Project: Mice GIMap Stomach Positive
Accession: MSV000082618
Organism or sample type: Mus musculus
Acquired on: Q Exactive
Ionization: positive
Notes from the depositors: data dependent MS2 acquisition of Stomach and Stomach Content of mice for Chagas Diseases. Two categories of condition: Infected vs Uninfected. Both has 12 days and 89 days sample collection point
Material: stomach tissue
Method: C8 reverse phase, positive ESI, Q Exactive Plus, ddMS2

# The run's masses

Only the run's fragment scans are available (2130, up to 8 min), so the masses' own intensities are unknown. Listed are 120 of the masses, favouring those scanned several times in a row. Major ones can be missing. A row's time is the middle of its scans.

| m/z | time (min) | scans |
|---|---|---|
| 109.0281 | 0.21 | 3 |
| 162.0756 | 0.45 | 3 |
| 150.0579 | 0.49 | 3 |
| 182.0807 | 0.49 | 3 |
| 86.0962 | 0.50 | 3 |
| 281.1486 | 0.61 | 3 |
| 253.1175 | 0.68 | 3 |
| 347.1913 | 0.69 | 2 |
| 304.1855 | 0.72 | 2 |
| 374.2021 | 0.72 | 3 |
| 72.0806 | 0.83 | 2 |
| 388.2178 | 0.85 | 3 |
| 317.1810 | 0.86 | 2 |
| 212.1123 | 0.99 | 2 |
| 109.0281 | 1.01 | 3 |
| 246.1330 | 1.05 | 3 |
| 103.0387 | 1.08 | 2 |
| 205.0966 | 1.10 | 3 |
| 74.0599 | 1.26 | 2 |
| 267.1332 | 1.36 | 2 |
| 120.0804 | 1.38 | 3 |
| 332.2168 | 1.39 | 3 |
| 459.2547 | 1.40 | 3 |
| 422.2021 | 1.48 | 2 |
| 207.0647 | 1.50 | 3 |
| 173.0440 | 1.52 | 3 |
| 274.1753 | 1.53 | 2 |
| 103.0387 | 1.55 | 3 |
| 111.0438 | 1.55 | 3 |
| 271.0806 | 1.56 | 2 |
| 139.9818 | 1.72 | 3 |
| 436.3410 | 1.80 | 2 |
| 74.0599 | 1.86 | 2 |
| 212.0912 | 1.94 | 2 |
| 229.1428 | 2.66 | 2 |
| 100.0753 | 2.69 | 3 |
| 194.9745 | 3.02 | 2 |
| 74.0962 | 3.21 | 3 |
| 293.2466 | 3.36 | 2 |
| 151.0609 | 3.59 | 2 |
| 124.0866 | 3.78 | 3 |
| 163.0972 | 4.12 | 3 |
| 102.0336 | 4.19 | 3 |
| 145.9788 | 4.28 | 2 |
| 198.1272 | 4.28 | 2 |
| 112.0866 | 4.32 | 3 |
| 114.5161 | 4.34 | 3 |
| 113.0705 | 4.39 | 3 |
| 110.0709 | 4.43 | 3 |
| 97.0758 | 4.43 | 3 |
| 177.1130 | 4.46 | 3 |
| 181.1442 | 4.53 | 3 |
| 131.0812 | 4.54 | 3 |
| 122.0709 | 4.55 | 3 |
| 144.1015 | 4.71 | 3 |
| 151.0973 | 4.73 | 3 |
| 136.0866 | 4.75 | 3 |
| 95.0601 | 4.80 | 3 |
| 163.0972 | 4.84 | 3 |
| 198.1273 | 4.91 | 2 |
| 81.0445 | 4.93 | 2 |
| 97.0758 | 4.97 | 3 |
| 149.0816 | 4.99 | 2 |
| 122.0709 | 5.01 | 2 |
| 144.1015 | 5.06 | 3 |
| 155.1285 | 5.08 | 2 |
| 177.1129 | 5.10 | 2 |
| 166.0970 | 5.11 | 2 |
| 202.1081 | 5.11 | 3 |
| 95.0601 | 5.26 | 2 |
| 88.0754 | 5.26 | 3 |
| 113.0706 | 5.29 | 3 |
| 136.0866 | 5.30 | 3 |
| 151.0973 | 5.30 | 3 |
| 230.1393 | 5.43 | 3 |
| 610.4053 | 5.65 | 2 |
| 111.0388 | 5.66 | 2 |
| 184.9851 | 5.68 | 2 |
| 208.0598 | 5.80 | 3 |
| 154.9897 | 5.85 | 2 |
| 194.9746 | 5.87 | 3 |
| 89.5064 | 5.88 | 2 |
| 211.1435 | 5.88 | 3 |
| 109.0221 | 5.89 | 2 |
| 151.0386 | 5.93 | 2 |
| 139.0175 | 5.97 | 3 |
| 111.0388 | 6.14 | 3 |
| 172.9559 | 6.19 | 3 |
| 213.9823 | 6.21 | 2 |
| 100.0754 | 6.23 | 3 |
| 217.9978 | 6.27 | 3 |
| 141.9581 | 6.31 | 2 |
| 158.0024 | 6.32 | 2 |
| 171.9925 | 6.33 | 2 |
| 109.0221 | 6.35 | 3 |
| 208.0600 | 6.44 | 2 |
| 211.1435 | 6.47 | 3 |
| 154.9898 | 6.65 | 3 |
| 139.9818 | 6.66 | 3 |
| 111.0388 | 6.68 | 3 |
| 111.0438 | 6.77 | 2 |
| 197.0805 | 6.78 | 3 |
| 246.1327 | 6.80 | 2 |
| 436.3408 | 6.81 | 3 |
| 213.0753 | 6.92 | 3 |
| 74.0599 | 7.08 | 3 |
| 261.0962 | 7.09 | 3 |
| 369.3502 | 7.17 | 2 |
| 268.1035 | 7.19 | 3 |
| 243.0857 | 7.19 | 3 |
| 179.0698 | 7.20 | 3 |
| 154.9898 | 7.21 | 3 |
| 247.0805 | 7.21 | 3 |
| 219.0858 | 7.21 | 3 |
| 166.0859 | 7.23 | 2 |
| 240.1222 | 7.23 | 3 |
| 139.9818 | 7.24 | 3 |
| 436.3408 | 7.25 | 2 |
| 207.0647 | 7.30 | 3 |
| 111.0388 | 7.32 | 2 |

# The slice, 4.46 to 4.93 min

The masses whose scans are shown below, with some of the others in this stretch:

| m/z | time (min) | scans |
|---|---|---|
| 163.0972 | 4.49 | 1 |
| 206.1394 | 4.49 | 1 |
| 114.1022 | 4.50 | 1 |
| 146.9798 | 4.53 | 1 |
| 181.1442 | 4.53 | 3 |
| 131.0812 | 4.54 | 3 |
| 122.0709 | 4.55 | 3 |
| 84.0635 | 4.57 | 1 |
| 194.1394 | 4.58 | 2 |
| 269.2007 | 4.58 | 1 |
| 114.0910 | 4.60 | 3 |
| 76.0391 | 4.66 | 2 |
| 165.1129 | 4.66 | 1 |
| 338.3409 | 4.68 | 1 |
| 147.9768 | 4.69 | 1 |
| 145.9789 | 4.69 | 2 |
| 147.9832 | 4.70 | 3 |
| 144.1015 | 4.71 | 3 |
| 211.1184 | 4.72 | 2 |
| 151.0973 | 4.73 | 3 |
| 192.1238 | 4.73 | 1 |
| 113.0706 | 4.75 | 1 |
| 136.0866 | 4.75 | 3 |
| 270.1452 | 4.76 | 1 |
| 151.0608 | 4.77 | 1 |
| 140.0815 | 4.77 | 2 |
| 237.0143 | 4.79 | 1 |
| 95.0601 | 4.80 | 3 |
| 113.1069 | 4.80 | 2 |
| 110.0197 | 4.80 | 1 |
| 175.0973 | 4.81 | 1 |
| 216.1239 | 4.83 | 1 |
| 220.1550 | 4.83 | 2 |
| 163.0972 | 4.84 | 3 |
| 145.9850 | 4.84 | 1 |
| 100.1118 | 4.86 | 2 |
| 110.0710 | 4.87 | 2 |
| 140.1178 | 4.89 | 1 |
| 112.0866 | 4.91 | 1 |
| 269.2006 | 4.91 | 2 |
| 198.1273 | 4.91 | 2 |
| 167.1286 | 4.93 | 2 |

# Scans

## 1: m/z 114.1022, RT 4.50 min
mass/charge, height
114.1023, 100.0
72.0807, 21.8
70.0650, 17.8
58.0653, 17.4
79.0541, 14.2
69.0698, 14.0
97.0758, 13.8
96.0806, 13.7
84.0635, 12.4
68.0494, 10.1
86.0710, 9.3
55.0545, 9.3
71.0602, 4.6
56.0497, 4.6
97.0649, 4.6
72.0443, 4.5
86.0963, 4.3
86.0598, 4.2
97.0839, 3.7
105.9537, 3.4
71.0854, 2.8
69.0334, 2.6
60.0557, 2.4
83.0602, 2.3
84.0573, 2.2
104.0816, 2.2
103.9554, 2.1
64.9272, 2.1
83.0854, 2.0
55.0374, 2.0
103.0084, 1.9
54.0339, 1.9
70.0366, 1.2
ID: Composition C5H12N3+; not identified further.
Assigned peaks:
  54.0339 C3H4N+
  55.0545 C4H7+
  56.0497 C3H6N+
  58.0653 C3H8N+
  68.0494 C4H6N+
  70.0650 C4H8N+
  71.0602 C3H7N2+
  72.0807 C4H10N+
  83.0602 C4H7N2+
  86.0710 C3H8N3+
  97.0758 C5H9N2+
  114.1023 C5H12N3+ precursor

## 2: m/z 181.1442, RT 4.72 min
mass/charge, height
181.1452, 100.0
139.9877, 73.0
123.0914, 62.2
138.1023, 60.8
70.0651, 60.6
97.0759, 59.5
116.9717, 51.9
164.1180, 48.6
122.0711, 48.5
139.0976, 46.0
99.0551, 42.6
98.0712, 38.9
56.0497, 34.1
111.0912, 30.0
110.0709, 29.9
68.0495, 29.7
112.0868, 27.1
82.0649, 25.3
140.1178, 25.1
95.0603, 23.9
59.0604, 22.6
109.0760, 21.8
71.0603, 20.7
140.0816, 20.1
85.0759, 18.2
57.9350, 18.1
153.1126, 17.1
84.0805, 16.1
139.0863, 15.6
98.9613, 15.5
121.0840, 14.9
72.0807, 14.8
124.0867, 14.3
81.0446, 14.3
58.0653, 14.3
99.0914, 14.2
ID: Composition C9H17N4+; not identified further.
Assigned peaks:
  56.0497 C3H6N+
  58.0653 C3H8N+
  59.0604 C2H7N2+
  68.0495 C4H6N+
  70.0651 C4H8N+
  71.0603 C3H7N2+
  72.0807 C4H10N+
  81.0446 C4H5N2+
  82.0649 C5H8N+
  84.0805 C5H10N+
  85.0759 C4H9N2+
  95.0603 C5H7N2+
  97.0759 C5H9N2+
  98.0712 C4H8N3+
  99.0914 C5H11N2+
  109.0760 C6H9N2+
  110.0709 C5H8N3+
  111.0912 C6H11N2+
  112.0868 C5H10N3+
  122.0711 C6H8N3+
  123.0914 C7H11N2+
  124.0867 C6H10N3+
  138.1023 C7H12N3+
  139.0976 C6H11N4+
  140.1178 C7H14N3+
  153.1126 C7H13N4+
  164.1180 C9H14N3+
  181.1452 C9H17N4+ precursor

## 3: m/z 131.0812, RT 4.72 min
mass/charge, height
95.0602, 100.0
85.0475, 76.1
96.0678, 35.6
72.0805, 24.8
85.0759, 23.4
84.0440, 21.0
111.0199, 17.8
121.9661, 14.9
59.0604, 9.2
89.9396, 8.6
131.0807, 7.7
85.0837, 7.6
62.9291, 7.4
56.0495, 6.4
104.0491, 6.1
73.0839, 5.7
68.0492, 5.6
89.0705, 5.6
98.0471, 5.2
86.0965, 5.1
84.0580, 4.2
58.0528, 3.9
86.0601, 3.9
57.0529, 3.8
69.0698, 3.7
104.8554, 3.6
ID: Likely formula C5H10N2O2 ([M+H]+, ion C5H11N2O2+).
Assigned peaks:
  56.0495 C3H6N+
  59.0604 C2H7N2+
  68.0492 C4H6N+
  72.0805 C4H10N+
  84.0440 C4H6NO+
  85.0759 C4H9N2+
  89.0705 C3H9N2O+
  95.0602 C5H7N2+
  131.0807 C5H11N2O2+ precursor

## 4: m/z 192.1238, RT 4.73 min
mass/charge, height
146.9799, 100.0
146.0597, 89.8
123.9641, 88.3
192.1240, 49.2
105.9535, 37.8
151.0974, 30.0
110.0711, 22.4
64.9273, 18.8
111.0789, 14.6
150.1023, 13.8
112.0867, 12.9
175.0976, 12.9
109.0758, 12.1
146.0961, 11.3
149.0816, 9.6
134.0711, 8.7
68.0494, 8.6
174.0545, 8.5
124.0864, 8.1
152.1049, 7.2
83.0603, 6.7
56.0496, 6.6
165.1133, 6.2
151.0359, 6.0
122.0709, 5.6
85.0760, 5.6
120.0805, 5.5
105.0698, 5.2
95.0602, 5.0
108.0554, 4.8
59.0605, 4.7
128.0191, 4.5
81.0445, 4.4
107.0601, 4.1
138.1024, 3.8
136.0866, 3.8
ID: Ion formula probably C9H14N5+.

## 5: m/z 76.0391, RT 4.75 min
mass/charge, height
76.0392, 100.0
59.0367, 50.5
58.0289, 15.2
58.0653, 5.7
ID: Likely formula C2H5NO2 ([M+H]+, ion C2H6NO2+).
Chance of each structure for C2H5NO2 [M+H]+:
  aci-nitroethane, CC=[N+]([O-])O 0.22
  Acetohydroxamic acid, CC(=O)NO 0.11
  N-hydroxy-N-methylformamide, CN(O)C=O 0.04
  N-methoxymethanimine oxide, C=[N+]([O-])OC 0.03
  not listed 0.60
Assigned peaks:
  58.0289 C2H4NO+
  76.0392 C2H6NO2+ precursor

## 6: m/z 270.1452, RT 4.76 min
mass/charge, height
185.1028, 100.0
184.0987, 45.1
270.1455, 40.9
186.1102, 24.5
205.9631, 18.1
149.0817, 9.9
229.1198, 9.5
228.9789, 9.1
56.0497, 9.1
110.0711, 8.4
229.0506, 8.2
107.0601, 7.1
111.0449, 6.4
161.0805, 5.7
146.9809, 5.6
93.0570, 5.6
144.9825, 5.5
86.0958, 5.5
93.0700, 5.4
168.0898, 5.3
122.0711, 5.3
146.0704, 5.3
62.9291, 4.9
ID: Small ions: 161.0805 C7H13O4+, 149.0817 C7H9N4+, 122.0711 C6H8N3+, 110.0711 C5H8N3+, 107.0601 C6H7N2+, 93.0700 C7H9+, 86.0958 C5H12N+, 56.0497 C3H6N+. No confident formula. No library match.

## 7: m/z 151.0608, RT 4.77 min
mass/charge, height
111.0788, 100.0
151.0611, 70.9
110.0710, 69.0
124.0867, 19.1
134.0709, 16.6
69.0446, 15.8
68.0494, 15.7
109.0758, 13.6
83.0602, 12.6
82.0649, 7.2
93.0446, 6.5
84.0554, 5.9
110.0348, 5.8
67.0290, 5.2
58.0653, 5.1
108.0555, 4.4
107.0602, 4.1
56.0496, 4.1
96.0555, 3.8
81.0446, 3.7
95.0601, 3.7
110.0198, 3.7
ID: Ion formula probably C6H7N4O+.

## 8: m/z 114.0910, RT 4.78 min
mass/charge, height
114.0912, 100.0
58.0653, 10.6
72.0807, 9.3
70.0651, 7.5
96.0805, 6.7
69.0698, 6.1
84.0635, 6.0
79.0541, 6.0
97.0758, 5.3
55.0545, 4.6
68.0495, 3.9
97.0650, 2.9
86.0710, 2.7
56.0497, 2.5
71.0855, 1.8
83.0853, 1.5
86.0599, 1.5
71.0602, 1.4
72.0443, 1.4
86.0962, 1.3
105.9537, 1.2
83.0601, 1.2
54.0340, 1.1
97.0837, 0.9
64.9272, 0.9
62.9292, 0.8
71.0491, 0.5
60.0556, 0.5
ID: Composition C6H12NO+; not identified further.
Assigned peaks:
  54.0340 C3H4N+
  55.0545 C4H7+
  56.0497 C3H6N+
  58.0653 C3H8N+
  68.0495 C4H6N+
  69.0698 C5H9+
  70.0651 C4H8N+
  71.0491 C4H7O+
  71.0855 C5H11+
  72.0443 C3H6NO+
  72.0807 C4H10N+
  79.0541 C6H7+
  86.0599 C4H8NO+
  86.0962 C5H12N+
  96.0805 C6H10N+
  97.0650 C6H9O+
  114.0912 C6H12NO+ precursor

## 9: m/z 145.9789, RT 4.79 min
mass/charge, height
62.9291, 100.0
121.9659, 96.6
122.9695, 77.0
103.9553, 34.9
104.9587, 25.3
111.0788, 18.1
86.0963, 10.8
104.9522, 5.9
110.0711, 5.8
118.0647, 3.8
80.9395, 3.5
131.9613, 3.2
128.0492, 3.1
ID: Likely inorganic or metal-containing ion.

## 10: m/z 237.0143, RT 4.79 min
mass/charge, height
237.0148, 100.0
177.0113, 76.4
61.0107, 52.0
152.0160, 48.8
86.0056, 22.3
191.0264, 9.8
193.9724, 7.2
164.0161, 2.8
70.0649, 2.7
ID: [M+H]+ of C10H8N2OS2; best candidate, uncertain: 2-(4,5-dihydro-1,3-thiazol-2-yl)-1,3-benzothiazol-6-ol, Oc1ccc2nc(C3=NCCS3)sc2c1. Likely class: Benzothiazoles.
Chance of each structure for C10H8N2OS2 [M+H]+:
  2-(4,5-dihydro-1,3-thiazol-2-yl)-1,3-benzothiazol-6-ol, Oc1ccc2nc(C3=NCCS3)sc2c1 0.53
  not listed 0.47
Assigned peaks:
  61.0107 C2H5S+
  86.0056 C3H4NS+
  152.0160 C7H6NOS+
  177.0113 C8H5N2OS+
  191.0264 C9H7N2OS+
  237.0148 C10H9N2OS2+ precursor

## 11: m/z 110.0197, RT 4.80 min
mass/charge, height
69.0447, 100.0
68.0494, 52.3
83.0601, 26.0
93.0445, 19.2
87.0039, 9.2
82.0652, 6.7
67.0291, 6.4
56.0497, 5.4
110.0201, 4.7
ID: No confident formula. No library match.

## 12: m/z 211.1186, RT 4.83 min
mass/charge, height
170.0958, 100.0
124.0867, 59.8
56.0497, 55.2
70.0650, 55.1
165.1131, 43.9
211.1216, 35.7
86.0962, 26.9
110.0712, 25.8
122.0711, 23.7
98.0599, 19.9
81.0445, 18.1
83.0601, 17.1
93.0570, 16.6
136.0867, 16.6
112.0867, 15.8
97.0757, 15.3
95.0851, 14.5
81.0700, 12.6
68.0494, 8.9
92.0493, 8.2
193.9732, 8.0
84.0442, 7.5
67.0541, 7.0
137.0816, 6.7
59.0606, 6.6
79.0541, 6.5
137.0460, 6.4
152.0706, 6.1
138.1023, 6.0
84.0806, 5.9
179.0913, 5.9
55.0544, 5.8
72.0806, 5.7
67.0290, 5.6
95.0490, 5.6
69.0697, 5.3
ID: Ion formula probably C9H15N4O2+.
Assigned peaks:
  55.0544 C4H7+
  56.0497 C3H6N+
  59.0606 C2H7N2+
  67.0290 C3H3N2+
  67.0541 C5H7+
  68.0494 C4H6N+
  69.0697 C5H9+
  70.0650 C4H8N+
  72.0806 C4H10N+
  79.0541 C6H7+
  81.0445 C4H5N2+
  81.0700 C6H9+
  83.0601 C4H7N2+
  84.0442 C4H6NO+
  84.0806 C5H10N+
  86.0962 C5H12N+
  92.0493 C6H6N+
  93.0570 C6H7N+•
  95.0490 C6H7O+
  95.0851 C7H11+
  97.0757 C5H9N2+
  98.0599 C5H8NO+
  110.0712 C5H8N3+
  112.0867 C5H10N3+
  122.0711 C6H8N3+
  124.0867 C6H10N3+
  136.0867 C7H10N3+
  137.0460 C5H5N4O+
  137.0816 C6H9N4+
  138.1023 C7H12N3+
  152.0706 C8H10NO2+
  165.1131 C8H13N4+
  179.0913 C8H11N4O+

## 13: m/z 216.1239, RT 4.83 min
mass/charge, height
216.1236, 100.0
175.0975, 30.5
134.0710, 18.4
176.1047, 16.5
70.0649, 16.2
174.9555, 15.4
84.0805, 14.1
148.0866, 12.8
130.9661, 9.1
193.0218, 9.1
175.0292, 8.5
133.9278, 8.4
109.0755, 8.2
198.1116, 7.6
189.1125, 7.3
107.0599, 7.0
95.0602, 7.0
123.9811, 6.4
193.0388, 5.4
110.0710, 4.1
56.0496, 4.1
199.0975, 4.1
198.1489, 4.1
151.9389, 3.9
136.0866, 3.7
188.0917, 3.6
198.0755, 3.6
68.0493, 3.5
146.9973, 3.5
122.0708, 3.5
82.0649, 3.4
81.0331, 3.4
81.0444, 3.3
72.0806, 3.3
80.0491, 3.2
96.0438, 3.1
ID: Composition C11H14N5+; not identified further. This scan alone may not settle the call.
Assigned peaks:
  56.0496 C3H6N+
  68.0493 C4H6N+
  70.0649 C4H8N+
  72.0806 C4H10N+
  80.0491 C5H6N+
  81.0444 C4H5N2+
  82.0649 C5H8N+
  84.0805 C5H10N+
  95.0602 C5H7N2+
  107.0599 C6H7N2+
  109.0755 C6H9N2+
  110.0710 C5H8N3+
  122.0708 C6H8N3+
  134.0710 C7H8N3+
  136.0866 C7H10N3+
  148.0866 C8H10N3+
  175.0975 C9H11N4+
  176.1047 C9H12N4+•
  188.0917 C9H10N5+
  189.1125 C10H13N4+
  199.0975 C11H11N4+
  216.1236 C11H14N5+ precursor

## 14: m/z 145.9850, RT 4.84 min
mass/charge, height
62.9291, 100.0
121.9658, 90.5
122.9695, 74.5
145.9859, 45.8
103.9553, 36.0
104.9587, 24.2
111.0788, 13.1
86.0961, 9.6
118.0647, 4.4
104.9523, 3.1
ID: Likely inorganic or metal-containing ion.

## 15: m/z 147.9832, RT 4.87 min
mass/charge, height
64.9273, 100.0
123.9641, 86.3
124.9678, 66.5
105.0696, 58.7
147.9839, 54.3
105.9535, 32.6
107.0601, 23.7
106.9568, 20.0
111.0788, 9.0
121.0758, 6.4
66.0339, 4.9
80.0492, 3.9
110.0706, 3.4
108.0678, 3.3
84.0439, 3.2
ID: Likely inorganic or metal-containing ion.

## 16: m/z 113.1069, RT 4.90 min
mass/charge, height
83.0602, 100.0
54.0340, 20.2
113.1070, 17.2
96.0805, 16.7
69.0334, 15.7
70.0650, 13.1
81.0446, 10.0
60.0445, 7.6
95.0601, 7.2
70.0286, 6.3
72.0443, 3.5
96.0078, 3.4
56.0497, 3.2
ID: Likely formula C6H12N2 ([M+H]+, ion C6H13N2+).
Assigned peaks:
  54.0340 C3H4N+
  70.0650 C4H8N+
  83.0602 C4H7N2+
  96.0805 C6H10N+
  113.1070 C6H13N2+ precursor

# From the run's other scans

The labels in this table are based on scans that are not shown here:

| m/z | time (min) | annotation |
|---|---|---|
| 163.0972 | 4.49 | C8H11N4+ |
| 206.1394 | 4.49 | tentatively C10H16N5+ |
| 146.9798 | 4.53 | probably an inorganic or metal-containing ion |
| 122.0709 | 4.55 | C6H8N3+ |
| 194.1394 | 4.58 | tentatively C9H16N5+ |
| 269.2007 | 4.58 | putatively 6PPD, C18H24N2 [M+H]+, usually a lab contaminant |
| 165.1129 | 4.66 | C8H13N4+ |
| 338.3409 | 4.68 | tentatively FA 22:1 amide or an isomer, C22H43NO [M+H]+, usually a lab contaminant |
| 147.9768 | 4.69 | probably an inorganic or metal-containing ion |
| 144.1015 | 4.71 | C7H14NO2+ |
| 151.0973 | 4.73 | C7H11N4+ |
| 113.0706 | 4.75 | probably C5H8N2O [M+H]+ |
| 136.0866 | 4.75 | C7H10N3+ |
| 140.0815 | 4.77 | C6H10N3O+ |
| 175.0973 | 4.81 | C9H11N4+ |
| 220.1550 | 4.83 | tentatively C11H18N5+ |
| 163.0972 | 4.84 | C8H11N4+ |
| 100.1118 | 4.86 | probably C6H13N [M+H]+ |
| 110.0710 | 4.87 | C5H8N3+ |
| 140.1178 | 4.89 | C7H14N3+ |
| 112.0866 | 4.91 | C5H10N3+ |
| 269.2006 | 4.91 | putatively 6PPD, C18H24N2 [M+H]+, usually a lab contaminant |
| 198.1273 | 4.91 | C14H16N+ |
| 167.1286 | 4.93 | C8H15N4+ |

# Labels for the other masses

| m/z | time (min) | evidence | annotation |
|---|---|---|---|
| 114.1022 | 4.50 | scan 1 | C5H12N3+ |
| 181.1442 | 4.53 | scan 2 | C9H17N4+ |
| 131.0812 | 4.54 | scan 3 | probably C5H10N2O2 [M+H]+ |
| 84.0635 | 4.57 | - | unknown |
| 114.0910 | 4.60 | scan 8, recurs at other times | C6H12NO+ (perhaps background, or a peak's tail) |
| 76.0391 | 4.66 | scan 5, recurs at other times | probably C2H5NO2 [M+H]+ (perhaps background, or a peak's tail) |
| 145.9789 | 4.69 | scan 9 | probably an inorganic or metal-containing ion |
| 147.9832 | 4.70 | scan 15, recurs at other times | probably an inorganic or metal-containing ion (perhaps background, or a peak's tail) |
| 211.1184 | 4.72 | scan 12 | tentatively C9H15N4O2+ |
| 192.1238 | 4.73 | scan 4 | tentatively C9H14N5+ |
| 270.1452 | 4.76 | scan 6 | unknown |
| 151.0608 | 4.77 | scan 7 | tentatively C6H7N4O+ |
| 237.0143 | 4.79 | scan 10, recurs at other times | tentatively 2-(4,5-dihydro-1,3-thiazol-2-yl)-1,3-benzothiazol-6-ol, C10H8N2OS2 [M+H]+ (perhaps background, or a peak's tail) |
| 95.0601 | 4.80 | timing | probably [M+H-H2O]+ of the molecule that gives 113.0706 (C5H8N2O) |
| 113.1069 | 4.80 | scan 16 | probably C6H12N2 [M+H]+ |
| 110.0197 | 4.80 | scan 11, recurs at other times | unknown (perhaps background, or a peak's tail) |
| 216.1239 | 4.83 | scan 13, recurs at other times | probably C11H14N5+ (perhaps background, or a peak's tail) |
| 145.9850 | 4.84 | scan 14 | probably an inorganic or metal-containing ion |

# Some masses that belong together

- At 4.75 min, 2 masses probably come from one molecule, C5H8N2O: 113.0706 [M+H]+ and 95.0601 [M+H-H2O]+.